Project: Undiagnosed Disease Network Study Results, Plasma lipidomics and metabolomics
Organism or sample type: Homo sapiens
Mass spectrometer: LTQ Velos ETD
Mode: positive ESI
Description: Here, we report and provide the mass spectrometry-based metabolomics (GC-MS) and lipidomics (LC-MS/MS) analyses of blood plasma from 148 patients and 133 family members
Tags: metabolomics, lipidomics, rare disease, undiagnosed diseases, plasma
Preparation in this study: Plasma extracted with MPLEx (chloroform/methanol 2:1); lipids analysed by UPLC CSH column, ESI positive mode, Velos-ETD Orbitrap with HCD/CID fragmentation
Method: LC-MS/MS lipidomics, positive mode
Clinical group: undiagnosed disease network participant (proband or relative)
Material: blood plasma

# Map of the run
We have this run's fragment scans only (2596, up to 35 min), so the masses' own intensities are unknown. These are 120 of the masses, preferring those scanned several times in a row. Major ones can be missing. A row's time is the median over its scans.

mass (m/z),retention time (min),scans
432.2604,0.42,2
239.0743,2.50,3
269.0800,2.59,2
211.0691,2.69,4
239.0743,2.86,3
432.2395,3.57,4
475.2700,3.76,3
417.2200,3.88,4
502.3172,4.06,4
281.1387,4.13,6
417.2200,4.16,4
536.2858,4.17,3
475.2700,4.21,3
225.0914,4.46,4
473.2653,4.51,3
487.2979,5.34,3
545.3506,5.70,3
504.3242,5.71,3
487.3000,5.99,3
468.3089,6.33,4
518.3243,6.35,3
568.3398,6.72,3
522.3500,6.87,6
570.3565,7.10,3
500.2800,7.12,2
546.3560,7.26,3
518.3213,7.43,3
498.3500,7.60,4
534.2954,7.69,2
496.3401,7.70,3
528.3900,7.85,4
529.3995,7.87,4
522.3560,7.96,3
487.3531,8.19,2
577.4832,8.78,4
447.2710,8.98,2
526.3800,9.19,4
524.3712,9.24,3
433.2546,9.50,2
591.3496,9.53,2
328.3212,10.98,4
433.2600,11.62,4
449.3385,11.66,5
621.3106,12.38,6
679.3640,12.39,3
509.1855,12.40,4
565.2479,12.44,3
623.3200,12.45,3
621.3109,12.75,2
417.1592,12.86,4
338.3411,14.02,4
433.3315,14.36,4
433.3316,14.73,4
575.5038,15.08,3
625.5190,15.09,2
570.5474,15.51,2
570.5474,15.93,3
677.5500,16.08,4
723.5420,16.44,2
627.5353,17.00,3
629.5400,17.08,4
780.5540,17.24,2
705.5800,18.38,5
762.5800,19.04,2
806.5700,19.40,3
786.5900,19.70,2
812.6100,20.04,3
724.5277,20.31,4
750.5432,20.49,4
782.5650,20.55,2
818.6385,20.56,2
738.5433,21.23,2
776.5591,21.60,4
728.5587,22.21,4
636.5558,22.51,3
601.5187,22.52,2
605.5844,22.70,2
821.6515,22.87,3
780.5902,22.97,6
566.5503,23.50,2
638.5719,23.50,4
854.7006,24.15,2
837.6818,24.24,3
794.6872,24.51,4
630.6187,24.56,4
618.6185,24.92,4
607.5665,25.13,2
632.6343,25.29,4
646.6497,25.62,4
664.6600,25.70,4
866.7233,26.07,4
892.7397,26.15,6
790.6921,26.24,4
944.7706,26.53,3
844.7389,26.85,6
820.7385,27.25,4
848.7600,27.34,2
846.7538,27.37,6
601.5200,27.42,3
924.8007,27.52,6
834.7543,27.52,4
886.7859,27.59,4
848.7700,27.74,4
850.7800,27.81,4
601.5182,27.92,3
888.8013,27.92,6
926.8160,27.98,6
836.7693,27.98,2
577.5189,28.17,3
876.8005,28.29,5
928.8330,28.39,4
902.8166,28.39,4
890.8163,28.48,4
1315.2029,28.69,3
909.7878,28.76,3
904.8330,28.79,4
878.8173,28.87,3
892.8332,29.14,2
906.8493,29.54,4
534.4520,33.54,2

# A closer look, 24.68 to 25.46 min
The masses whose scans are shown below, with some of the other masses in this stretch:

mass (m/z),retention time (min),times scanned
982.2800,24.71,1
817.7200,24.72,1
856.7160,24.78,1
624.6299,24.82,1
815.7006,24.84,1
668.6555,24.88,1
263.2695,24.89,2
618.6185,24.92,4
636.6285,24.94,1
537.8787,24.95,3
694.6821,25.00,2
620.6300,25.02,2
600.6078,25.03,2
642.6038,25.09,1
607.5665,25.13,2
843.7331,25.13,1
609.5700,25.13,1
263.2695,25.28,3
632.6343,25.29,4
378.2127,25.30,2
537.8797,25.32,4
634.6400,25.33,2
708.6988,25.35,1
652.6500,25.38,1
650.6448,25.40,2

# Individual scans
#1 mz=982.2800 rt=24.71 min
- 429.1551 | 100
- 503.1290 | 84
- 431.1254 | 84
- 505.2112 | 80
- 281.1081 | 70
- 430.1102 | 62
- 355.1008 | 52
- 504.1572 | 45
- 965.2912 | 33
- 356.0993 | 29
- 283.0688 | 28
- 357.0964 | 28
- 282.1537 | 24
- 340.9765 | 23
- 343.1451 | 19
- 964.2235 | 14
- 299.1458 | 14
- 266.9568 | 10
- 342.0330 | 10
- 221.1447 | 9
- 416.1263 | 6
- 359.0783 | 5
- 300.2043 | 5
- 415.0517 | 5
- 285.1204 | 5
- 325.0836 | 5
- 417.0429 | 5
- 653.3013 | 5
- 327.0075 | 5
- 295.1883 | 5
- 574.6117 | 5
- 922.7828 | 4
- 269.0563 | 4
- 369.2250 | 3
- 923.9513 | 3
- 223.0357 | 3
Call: Tentative composition C43H52NO25+. A better scan would help confirm this.

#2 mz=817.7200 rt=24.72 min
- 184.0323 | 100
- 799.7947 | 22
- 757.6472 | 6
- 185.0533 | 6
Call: Tentative composition C47H98N2O6P+. A better scan would help confirm this.

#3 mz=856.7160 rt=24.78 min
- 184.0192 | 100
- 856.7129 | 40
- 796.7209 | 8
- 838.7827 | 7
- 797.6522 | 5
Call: Composition C50H99NO7P+; not identified further. A better scan would help confirm this. Some main peaks are unassigned, so the spectrum may be mixed.

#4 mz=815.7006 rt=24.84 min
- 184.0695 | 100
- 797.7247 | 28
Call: Composition C47H96N2O6P+; not identified further.

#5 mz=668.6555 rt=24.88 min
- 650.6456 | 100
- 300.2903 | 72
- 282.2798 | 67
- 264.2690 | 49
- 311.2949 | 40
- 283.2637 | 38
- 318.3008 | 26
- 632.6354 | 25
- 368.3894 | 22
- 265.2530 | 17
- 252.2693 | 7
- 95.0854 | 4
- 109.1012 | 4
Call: Precursor loses H2O to 650.6456, 2 H2O to 632.6354. Peaks explained: 650.6456 C42H84NO3+, 300.2903 C18H38NO2+, 282.2798 C18H36NO+, 264.2690 C18H34N+. Likely the lipid Cer 42:0;O3 (C42H85NO4, [M+H]+).

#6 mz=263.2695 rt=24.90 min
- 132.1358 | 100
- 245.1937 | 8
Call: Tentative composition C14H35N2O2+. A better scan would help confirm this. Some main peaks are unassigned, so the spectrum may be mixed.

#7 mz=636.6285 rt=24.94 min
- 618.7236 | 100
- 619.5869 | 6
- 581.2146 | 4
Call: Composition C41H82NO3+; not identified further. A better scan would help confirm this. Some main peaks are unassigned, so the spectrum may be mixed.

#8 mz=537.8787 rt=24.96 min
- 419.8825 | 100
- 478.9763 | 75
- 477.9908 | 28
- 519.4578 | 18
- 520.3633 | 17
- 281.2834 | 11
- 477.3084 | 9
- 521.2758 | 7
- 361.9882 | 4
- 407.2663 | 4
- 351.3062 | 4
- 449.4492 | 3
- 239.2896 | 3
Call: Reads as inorganic or metal-containing ion. A better scan would help confirm this.

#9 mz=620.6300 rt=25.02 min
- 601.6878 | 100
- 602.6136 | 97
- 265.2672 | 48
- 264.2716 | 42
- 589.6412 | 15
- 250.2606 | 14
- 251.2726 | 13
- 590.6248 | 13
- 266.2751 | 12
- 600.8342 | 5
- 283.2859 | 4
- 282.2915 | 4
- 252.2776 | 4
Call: Reads as inorganic or metal-containing ion. A better scan would help confirm this.

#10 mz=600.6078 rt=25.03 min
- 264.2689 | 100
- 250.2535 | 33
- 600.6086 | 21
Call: A weak lead: Cer 41:1;O2, C41H81NO3, [M+H-2H2O]+. This ion alone may not settle the call.

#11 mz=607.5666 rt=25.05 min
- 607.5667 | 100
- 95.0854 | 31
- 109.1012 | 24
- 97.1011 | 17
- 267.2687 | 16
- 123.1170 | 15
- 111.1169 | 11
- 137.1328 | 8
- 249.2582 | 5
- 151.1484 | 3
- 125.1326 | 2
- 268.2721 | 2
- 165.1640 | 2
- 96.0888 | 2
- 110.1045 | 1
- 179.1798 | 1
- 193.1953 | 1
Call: Assigned ions: 109.1012 C8H13+, 95.0854 C7H11+. Composition C39H75O4+; not identified further.

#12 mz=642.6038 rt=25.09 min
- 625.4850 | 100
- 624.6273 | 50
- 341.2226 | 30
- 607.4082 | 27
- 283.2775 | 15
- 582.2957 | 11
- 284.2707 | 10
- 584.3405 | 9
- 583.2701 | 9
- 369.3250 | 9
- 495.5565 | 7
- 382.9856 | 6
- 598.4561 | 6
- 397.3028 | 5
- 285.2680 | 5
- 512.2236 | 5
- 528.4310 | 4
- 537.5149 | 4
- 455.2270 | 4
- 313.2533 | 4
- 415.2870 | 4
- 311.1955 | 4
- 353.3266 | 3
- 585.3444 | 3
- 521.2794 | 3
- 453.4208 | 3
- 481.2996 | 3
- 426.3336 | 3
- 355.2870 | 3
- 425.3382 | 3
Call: Tentative composition C39H80NO5+.

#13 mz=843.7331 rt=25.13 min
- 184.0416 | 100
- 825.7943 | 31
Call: Composition C49H100N2O6P+; not identified further. A better scan would help confirm this. Some main peaks are unassigned, so the spectrum may be mixed.

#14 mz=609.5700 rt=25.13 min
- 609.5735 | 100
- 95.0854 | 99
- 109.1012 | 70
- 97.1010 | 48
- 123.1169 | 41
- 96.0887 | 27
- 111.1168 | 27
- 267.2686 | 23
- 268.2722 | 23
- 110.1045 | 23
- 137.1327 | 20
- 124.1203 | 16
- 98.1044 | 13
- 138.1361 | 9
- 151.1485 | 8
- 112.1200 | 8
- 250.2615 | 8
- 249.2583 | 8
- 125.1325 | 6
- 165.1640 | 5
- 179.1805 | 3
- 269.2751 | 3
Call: Small ions: 123.1169 C9H15+, 111.1168 C8H15+, 109.1012 C8H13+, 97.1010 C7H13+, 95.0854 C7H11+. Tentative formulas, best first: C41H73N2O+ 0.14. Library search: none.

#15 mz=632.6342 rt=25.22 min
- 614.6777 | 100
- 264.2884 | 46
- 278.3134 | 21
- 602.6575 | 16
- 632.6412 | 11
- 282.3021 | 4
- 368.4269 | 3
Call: Composition C42H82NO2+; not identified further. A better scan would help confirm this. Some main peaks are unassigned, so the spectrum may be mixed.

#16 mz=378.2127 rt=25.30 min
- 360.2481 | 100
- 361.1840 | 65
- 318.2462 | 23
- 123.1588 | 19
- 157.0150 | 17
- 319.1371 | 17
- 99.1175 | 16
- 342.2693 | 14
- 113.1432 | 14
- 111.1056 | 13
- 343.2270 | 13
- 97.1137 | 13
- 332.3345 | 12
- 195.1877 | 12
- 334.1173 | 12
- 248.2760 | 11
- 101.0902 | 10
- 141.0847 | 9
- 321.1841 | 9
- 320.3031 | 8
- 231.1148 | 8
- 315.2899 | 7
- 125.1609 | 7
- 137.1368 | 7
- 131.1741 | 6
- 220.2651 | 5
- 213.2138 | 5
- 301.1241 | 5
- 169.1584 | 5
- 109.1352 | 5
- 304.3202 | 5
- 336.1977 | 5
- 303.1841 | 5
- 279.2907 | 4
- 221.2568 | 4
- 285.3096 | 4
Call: Tentative composition C17H32NO8+. A better scan would help confirm this.

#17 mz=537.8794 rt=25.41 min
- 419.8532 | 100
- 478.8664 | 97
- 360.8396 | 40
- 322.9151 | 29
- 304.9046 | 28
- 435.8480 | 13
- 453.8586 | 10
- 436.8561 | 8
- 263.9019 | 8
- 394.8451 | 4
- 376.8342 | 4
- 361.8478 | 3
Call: Reads as inorganic or metal-containing ion.

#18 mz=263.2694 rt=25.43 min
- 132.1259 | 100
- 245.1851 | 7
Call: Tentative composition C14H35N2O2+. A better scan would help confirm this.

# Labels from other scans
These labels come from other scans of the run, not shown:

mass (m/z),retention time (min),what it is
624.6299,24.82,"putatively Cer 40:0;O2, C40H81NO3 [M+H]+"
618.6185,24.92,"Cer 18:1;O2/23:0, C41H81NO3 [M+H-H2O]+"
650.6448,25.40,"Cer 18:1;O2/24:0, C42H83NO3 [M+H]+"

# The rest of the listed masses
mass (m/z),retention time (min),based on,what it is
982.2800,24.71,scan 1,tentatively C43H52NO25+
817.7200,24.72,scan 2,tentatively C47H98N2O6P+
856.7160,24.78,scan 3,probably C50H99NO7P+ (the spectrum may be mixed)
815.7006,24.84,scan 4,probably C47H96N2O6P+
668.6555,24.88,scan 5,"likely Cer 42:0;O3, C42H85NO4 [M+H]+"
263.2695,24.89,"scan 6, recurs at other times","tentatively C14H35N2O2+ (the spectrum may be mixed) (perhaps background, or a peak's tail)"
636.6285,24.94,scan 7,probably C41H82NO3+ (the spectrum may be mixed)
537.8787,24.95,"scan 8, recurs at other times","probably an inorganic or metal-containing ion (perhaps background, or a peak's tail)"
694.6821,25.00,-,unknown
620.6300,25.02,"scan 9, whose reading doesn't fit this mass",unknown
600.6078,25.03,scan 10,"tentatively Cer 41:1;O2, C41H81NO3 [M+H-2H2O]+"
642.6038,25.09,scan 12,tentatively C39H80NO5+
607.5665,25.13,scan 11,C39H75O4+
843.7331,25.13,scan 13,probably C49H100N2O6P+ (the spectrum may be mixed)
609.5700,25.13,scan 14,unknown
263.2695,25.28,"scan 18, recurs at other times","tentatively C14H35N2O2+ (perhaps background, or a peak's tail)"
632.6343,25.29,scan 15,probably C42H82NO2+ (the spectrum may be mixed)
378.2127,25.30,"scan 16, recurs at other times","tentatively C17H32NO8+ (perhaps background, or a peak's tail)"
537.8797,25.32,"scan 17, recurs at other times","probably an inorganic or metal-containing ion (perhaps background, or a peak's tail)"
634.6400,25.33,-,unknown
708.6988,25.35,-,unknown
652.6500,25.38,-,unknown